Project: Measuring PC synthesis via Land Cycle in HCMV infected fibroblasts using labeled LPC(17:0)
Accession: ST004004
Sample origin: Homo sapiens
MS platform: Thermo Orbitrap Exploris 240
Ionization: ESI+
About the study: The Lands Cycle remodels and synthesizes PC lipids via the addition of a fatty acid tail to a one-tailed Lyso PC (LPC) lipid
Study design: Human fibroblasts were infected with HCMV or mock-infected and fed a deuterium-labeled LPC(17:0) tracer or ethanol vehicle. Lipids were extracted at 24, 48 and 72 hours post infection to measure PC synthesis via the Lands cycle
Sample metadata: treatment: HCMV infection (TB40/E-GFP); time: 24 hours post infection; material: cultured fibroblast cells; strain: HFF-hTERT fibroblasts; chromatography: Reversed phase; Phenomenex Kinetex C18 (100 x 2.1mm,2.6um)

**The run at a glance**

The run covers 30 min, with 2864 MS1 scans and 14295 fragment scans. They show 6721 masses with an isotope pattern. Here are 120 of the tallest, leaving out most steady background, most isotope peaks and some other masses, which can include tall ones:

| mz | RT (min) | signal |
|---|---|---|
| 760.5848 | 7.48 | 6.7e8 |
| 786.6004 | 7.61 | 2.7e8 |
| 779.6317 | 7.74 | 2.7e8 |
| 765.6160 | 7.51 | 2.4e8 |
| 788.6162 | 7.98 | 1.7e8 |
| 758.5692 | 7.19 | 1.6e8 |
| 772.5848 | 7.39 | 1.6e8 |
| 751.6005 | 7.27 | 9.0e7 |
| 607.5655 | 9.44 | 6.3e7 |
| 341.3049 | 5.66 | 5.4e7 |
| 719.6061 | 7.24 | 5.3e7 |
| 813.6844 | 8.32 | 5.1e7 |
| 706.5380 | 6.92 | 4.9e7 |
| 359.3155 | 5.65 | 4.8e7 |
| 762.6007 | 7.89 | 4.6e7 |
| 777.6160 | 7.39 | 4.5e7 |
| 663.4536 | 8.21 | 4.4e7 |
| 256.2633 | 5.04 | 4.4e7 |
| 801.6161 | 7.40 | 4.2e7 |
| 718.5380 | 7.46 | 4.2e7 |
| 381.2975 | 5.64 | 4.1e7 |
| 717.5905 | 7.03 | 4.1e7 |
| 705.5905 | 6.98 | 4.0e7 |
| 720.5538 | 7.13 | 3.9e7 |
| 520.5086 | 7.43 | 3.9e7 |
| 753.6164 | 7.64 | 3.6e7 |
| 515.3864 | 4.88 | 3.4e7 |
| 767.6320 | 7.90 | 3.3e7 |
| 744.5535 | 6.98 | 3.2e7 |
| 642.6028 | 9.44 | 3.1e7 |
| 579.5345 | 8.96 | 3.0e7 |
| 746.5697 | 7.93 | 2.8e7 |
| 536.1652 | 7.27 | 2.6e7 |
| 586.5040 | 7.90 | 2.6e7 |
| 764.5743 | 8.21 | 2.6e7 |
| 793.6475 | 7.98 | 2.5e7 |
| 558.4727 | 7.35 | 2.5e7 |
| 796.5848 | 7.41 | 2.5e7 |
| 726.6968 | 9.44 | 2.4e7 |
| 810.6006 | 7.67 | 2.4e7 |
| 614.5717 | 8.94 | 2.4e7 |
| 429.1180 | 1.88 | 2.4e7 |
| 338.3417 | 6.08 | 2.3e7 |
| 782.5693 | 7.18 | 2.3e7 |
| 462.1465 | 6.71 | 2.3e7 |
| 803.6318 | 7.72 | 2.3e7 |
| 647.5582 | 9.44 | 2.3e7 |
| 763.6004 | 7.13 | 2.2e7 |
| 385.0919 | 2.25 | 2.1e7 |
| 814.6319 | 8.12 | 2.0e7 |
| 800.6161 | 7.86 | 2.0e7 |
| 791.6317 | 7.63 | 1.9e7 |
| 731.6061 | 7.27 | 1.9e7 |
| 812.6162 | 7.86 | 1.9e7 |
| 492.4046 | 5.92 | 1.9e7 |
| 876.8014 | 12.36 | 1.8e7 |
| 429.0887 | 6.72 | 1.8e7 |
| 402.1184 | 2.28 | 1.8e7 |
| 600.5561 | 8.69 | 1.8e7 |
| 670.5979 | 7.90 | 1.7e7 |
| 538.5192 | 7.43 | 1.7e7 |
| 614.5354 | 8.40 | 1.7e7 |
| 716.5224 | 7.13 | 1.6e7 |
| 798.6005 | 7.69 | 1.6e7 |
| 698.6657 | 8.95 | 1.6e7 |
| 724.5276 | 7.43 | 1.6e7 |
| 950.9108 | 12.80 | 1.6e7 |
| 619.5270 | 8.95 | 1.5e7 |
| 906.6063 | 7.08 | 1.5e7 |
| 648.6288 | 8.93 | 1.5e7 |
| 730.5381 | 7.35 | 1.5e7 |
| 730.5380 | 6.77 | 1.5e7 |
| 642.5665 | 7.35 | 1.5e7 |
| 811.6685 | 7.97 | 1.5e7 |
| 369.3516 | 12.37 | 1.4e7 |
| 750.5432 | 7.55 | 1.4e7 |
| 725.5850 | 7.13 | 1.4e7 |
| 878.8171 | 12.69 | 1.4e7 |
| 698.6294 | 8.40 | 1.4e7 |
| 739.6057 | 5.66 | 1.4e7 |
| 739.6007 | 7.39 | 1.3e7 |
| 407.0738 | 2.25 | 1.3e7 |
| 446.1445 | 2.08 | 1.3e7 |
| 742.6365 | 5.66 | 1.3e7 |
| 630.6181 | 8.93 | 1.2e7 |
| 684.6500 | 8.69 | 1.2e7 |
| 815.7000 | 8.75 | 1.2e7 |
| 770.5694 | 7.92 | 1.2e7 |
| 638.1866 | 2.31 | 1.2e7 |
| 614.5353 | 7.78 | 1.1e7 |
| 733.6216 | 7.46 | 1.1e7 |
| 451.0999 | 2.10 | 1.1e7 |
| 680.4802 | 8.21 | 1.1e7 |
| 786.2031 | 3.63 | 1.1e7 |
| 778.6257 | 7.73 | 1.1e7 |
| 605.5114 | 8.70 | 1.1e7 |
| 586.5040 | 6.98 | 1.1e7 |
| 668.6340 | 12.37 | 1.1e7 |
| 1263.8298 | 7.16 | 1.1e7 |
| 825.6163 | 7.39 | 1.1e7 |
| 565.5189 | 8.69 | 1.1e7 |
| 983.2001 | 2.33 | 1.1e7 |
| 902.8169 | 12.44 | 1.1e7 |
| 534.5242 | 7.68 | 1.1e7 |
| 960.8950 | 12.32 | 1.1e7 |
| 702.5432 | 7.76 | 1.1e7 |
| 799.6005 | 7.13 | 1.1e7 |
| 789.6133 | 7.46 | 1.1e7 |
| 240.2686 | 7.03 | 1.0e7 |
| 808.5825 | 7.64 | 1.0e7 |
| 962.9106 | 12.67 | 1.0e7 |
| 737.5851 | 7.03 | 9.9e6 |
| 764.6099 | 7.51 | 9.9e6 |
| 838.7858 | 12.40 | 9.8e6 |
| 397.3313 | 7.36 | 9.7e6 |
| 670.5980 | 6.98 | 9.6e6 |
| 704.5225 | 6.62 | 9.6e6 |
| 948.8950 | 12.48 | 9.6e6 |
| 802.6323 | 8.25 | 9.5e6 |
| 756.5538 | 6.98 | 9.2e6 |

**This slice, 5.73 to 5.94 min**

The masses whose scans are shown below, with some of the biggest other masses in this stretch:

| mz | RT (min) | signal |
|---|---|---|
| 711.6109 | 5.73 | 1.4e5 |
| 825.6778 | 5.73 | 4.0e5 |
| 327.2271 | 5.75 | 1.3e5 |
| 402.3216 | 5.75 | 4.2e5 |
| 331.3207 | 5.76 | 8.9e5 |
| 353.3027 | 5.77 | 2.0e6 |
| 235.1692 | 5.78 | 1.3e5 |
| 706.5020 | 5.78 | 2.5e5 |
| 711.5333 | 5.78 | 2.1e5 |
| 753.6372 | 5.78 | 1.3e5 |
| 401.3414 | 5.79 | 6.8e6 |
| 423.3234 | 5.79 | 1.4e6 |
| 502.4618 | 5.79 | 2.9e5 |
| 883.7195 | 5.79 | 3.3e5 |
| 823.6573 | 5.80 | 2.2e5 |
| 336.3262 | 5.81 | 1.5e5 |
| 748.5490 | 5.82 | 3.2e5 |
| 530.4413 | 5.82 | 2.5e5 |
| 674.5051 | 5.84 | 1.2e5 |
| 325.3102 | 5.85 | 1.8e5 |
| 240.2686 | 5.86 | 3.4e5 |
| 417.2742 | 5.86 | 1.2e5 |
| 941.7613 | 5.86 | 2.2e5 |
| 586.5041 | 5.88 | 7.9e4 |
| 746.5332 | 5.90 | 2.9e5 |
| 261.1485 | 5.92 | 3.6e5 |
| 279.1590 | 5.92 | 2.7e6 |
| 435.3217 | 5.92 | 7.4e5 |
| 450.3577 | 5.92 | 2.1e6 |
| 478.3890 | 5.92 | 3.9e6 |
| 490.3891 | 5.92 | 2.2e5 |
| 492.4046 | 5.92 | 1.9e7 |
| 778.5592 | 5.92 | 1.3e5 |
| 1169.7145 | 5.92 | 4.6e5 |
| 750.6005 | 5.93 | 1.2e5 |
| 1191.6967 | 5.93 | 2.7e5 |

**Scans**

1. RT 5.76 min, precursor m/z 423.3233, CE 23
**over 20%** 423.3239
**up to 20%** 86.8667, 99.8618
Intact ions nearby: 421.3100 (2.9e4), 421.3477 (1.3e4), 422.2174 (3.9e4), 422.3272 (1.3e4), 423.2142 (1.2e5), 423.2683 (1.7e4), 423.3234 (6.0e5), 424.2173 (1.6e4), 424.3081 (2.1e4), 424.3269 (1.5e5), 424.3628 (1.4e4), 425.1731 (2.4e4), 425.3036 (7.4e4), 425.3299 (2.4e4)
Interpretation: Tentative composition C27H44NaO2+. Another ion of the same compound would help confirm this.

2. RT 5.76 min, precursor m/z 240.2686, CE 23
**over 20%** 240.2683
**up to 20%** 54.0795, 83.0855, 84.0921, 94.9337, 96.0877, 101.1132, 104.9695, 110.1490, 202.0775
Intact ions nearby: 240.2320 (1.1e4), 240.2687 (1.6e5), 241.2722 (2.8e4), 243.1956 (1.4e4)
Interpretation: Tentative composition C16H34N+. A better scan would help confirm this.

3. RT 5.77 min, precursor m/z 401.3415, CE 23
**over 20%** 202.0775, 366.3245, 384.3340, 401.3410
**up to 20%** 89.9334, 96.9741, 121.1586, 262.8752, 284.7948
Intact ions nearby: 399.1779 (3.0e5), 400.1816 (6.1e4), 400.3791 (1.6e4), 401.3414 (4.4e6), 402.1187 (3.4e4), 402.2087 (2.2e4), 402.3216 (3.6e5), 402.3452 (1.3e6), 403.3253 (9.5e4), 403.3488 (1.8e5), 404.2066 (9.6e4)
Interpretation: Elutes with scan 1, and together they fit one molecule, C27H44O2, as [M+Na]+ there and [M+H]+ here. That would make the ion C27H45O2+.

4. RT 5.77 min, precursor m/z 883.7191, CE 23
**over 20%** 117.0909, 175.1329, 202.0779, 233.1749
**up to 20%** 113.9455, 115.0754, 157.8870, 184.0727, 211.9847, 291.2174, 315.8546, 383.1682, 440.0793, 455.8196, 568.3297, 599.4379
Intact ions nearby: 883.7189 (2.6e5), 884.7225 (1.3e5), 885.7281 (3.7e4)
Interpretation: No annotation.

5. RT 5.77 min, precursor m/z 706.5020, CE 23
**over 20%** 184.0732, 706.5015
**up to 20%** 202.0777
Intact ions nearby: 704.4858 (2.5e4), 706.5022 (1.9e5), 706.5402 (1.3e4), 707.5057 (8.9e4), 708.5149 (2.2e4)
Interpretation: Tentative composition C37H73NO9P+.
Fragment ions:
- 184.0732: C5H15NO4P+
- 706.5015: precursor

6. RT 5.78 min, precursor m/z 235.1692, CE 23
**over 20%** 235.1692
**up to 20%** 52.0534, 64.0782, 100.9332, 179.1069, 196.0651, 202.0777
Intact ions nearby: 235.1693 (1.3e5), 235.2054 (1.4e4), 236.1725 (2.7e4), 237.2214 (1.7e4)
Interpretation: Tentative composition C15H23O2+. A better scan would help confirm this.

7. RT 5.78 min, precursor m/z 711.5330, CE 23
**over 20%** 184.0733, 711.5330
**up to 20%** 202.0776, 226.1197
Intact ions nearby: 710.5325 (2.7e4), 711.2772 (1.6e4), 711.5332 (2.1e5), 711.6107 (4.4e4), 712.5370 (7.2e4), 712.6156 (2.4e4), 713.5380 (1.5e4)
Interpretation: Ranked ion formulas (unconfirmed): C48H71O4+ 0.09.

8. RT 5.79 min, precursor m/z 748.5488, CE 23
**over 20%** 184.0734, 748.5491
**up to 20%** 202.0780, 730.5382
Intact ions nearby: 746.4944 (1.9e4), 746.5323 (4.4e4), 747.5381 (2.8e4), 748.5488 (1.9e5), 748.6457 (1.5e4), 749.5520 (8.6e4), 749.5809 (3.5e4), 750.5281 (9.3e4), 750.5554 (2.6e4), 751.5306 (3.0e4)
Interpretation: Tentatively the lipid PS O-34:1 (C40H78NO9P, [M+H]+).
Fragment ions:
- 184.0734: C5H15NO4P+
- 730.5382: C40H77NO8P+ (loss of H2O)
- 748.5491: precursor

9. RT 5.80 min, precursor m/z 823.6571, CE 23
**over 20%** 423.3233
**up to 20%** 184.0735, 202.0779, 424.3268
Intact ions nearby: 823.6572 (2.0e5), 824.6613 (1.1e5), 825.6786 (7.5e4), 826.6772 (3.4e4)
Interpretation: Appears at about the same time as scan 1, and the two masses fit one molecule, C27H44O2, as [M+Na]+ there and [2M+Na]+ here. That would make the ion C54H88NaO4+.
Fragment ions:
- 423.3233: C27H44NaO2+

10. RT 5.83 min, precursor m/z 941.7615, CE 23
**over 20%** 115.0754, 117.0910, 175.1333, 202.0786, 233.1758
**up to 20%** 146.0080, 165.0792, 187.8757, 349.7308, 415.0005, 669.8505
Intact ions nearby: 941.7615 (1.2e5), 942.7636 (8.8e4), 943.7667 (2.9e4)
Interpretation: Unassigned.

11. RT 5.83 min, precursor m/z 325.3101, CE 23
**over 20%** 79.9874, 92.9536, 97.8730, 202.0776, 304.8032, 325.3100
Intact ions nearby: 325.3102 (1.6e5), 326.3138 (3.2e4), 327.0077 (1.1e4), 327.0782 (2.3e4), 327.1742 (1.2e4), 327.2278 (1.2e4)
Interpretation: Tentative composition C21H41O2+. Another ion of the same compound would help confirm this. Some main peaks are unassigned, so the spectrum may be mixed.

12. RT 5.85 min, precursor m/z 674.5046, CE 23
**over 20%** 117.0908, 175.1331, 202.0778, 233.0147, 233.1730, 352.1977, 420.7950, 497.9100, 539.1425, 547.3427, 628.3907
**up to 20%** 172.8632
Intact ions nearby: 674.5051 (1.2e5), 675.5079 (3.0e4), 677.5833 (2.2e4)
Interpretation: [M+NH4]+ of C33H68O12; a weak lead is PPG (11), CC(O)COC(C)COC(C)COC(C)COC(C)COC(C)COC(C)COC(C)COC(C)COC(C)COC(C)CO or something close to it.
Fragment ions:
- 117.0908: C6H13O2+
- 175.1331: C9H19O3+
- 202.0778: C16H10+•

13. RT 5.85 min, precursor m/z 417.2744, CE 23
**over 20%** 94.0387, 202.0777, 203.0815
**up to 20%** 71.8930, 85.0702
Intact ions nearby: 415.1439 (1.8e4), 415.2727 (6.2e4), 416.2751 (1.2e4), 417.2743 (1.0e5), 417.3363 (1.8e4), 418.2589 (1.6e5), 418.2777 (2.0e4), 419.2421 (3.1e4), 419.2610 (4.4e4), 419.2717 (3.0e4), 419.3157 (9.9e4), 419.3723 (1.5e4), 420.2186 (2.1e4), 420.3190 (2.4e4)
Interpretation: Ranked ion formulas (unconfirmed): C24H37N2O4+ 0.10.

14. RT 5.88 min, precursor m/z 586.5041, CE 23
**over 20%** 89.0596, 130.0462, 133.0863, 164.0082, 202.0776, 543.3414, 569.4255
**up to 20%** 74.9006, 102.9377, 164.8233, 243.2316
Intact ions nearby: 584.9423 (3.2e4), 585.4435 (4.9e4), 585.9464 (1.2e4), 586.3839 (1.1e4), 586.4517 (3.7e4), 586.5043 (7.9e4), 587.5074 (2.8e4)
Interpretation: Composition C34H68NO6+; not identified further. A better scan would help confirm this.

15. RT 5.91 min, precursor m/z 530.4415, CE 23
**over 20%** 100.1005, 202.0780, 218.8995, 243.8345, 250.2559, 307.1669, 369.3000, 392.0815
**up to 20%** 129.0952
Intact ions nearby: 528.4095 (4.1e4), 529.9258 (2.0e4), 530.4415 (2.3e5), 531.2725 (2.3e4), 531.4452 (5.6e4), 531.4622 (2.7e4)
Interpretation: Tentative composition C30H60NO6+. A better scan would help confirm this. Some main peaks are unassigned, so the spectrum may be mixed.

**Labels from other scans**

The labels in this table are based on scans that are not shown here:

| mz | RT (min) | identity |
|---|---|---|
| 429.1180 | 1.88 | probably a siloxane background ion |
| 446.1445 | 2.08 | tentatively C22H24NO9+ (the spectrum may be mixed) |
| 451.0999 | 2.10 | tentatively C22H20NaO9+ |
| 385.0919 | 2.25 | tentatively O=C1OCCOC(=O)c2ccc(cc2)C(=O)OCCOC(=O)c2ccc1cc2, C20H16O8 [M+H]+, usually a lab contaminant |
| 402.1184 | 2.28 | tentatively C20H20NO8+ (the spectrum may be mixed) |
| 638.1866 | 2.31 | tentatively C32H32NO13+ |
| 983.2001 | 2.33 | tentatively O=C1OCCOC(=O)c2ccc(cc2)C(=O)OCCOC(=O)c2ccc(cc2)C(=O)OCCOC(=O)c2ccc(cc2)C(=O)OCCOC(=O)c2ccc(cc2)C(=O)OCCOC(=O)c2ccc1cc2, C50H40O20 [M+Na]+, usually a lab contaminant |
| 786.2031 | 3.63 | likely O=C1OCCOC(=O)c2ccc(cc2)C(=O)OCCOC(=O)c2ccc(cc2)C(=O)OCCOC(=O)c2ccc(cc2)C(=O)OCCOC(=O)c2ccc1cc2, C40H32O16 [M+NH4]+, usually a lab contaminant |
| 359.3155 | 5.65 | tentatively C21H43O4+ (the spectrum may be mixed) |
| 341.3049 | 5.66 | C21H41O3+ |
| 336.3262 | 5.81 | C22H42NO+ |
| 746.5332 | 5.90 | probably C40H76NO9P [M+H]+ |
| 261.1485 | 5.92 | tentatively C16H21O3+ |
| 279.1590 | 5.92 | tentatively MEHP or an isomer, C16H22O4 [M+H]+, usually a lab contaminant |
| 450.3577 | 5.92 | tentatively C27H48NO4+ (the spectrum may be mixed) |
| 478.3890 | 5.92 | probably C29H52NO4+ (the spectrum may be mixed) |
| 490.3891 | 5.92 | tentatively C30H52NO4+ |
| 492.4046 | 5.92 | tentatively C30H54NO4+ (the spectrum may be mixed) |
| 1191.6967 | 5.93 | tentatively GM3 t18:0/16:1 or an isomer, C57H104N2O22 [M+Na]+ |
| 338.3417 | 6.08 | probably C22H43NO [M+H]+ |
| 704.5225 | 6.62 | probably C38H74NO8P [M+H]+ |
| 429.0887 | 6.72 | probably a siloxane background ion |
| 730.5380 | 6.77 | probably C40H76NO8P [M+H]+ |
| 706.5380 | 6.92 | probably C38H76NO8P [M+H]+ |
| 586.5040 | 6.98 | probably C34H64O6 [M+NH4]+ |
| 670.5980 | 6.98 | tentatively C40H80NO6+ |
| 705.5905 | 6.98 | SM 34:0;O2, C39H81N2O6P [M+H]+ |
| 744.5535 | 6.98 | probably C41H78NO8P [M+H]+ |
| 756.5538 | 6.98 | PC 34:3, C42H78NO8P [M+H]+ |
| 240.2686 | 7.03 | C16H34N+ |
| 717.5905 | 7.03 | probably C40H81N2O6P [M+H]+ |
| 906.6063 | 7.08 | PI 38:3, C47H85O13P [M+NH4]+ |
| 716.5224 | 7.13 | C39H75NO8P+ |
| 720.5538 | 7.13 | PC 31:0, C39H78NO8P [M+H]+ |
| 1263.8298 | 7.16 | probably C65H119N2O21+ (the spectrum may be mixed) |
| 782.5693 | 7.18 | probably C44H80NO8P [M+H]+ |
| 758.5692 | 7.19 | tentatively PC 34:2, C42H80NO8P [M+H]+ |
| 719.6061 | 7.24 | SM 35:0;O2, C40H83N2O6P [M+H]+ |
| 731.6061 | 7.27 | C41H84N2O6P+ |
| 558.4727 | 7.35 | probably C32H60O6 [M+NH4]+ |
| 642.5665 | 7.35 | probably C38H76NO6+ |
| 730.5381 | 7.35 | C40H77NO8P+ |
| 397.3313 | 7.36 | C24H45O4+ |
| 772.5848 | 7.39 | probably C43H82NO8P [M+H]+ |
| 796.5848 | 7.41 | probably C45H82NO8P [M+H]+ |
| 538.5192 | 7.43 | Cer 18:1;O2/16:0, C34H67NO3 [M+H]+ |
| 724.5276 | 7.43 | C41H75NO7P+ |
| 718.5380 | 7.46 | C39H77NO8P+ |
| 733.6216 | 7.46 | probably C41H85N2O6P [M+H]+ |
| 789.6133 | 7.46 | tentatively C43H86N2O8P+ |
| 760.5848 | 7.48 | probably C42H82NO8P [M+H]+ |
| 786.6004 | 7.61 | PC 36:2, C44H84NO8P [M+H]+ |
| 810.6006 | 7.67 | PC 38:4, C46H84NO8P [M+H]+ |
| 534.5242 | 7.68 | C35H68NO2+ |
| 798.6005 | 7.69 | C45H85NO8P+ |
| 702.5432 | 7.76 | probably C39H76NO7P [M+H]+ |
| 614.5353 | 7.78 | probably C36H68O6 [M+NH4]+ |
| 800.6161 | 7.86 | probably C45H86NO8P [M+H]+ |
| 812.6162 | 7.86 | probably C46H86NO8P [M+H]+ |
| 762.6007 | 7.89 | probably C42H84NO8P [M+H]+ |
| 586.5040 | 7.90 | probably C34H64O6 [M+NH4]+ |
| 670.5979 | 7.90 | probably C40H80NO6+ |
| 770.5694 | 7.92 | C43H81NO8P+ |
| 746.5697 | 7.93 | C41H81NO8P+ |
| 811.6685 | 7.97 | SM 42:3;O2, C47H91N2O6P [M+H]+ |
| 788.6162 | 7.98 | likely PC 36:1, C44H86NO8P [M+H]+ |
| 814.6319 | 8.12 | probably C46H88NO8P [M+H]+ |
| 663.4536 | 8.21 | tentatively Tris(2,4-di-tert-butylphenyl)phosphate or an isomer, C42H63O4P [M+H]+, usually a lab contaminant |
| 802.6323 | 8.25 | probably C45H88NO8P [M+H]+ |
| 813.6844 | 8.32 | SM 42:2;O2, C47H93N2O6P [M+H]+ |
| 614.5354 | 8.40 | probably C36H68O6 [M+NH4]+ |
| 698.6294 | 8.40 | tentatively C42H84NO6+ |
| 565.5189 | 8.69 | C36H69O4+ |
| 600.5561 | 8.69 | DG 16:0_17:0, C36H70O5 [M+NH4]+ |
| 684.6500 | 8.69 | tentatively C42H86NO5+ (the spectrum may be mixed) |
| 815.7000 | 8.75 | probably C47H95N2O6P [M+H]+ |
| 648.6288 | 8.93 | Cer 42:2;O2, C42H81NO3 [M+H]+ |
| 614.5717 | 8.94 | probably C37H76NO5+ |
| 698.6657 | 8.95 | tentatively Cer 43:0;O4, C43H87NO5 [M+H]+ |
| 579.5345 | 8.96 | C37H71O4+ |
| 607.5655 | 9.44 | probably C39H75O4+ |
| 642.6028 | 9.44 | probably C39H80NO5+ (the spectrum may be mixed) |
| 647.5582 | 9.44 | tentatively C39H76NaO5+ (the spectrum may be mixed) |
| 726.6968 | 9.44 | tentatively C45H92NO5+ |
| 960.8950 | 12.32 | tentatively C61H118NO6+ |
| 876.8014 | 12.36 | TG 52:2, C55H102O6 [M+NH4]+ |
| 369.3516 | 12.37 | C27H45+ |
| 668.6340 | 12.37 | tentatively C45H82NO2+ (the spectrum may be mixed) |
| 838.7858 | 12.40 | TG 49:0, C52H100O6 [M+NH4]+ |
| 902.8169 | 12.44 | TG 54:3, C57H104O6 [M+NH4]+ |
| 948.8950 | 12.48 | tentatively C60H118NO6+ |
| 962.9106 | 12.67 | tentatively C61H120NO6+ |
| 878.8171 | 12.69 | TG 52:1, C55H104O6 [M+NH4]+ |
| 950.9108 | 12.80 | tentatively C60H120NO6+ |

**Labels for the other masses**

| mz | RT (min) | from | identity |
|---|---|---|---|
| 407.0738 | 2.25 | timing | probably [M+Na]+ of the molecule that gives 385.0919 (C20H16O8), usually a lab contaminant |
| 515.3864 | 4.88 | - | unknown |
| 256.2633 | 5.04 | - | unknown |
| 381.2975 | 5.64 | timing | probably [M+Na]+ of the molecule that gives 359.3155 (tentatively C21H42O4) |
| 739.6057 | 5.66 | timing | probably [2M+Na]+ of the molecule that gives 359.3155 (tentatively C21H42O4) |
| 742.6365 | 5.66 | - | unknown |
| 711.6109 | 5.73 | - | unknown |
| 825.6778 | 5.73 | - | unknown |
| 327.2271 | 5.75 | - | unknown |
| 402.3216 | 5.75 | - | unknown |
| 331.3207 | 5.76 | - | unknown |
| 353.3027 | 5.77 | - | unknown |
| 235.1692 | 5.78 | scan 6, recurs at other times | tentatively C15H23O2+ (perhaps background, or a peak's tail) |
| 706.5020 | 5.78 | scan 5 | tentatively C37H73NO9P+ |
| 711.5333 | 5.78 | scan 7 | unknown |
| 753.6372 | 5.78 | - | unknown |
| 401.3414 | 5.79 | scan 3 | probably C27H45O2+, which with 423.3234 and 823.6573 fits [M+H]+ of C27H44O2 |
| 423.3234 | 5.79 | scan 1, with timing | probably [M+Na]+ of the molecule that gives 401.3414 (C27H44O2) |
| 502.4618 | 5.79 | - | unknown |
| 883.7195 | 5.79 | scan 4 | unknown |
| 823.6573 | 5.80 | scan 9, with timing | probably [2M+Na]+ of the molecule that gives 401.3414 (C27H44O2) |
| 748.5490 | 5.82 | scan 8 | tentatively PS O-34:1, C40H78NO9P [M+H]+ |
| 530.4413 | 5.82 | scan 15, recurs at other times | tentatively C30H60NO6+ (the spectrum may be mixed) (perhaps background, or a peak's tail) |
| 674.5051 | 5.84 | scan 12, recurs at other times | tentatively PPG (11) or an isomer, C33H68O12 [M+NH4]+, usually a lab contaminant (perhaps background, or a peak's tail) |
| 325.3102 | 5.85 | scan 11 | tentatively C21H41O2+ (the spectrum may be mixed) |
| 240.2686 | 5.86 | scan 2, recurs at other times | tentatively C16H34N+ (perhaps background, or a peak's tail) |
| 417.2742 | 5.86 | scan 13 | unknown |
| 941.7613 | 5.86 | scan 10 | unknown |
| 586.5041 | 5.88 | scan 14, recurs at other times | probably C34H68NO6+ (perhaps background, or a peak's tail) |
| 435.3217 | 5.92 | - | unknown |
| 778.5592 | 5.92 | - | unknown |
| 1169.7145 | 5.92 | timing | probably [M+H]+ of the molecule that gives 1191.6967 (tentatively GM3 t18:0/16:1 or an isomer) |
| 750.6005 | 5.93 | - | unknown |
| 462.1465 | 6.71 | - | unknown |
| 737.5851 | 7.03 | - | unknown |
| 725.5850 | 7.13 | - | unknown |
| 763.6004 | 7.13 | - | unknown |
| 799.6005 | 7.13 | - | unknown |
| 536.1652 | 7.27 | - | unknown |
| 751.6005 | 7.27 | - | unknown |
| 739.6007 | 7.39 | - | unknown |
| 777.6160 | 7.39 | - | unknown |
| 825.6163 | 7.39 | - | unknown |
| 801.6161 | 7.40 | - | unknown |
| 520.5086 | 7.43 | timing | probably [M+H-H2O]+ of the molecule that gives 538.5192 (Cer 18:1;O2/16:0) |
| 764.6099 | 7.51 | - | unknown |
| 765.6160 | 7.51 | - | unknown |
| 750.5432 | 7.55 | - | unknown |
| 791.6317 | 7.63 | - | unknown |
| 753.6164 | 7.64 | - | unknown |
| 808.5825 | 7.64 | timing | probably [M+Na]+ of the molecule that gives 786.6004 (PC 36:2) |
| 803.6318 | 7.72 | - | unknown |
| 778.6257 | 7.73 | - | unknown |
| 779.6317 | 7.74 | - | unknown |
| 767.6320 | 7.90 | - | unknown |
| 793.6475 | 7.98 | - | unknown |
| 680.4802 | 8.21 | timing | probably [M+NH4]+ of the molecule that gives 663.4536 (tentatively Tris(2,4-di-tert-butylphenyl)phosphate or an isomer), usually a lab contaminant |
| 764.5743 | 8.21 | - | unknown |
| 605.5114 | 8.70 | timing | probably [M+Na]+ of the molecule that gives 600.5561 (DG 16:0_17:0) |
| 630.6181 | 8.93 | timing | probably [M+H-H2O]+ of the molecule that gives 648.6288 (Cer 42:2;O2) |
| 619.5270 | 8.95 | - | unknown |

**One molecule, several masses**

- At 2.25 min, 2 masses probably come from one molecule, tentatively O=C1OCCOC(=O)c2ccc(cc2)C(=O)OCCOC(=O)c2ccc1cc2 (C20H16O8), usually a lab contaminant: 385.0919 [M+H]+ and 407.0738 [M+Na]+.
- At 5.65 min, 3 masses probably come from one molecule, C21H42O4: 359.3155 [M+H]+, 381.2975 [M+Na]+ and 739.6057 [2M+Na]+.
- At 5.79 min, 3 masses probably come from one molecule, C27H44O2: 401.3414 [M+H]+, 423.3234 [M+Na]+ and 823.6573 [2M+Na]+.
- At 5.93 min, 2 masses probably come from one molecule, tentatively GM3 t18:0/16:1 or an isomer (C57H104N2O22): 1191.6967 [M+Na]+ and 1169.7145 [M+H]+.
- At 7.43 min, 2 masses probably come from one molecule, Cer 18:1;O2/16:0 (C34H67NO3): 538.5192 [M+H]+ and 520.5086 [M+H-H2O]+.
- At 7.61 min, 2 masses probably come from one molecule, PC 36:2 (C44H84NO8P): 786.6004 [M+H]+ and 808.5825 [M+Na]+.
- At 8.21 min, 2 masses probably come from one molecule, tentatively Tris(2,4-di-tert-butylphenyl)phosphate or an isomer (C42H63O4P), usually a lab contaminant: 663.4536 [M+H]+ and 680.4802 [M+NH4]+.
- At 8.69 min, 2 masses probably come from one molecule, DG 16:0_17:0 (C36H70O5): 600.5561 [M+NH4]+ and 605.5114 [M+Na]+.
- At 8.93 min, 2 masses probably come from one molecule, Cer 42:2;O2 (C42H81NO3): 648.6288 [M+H]+ and 630.6181 [M+H-H2O]+.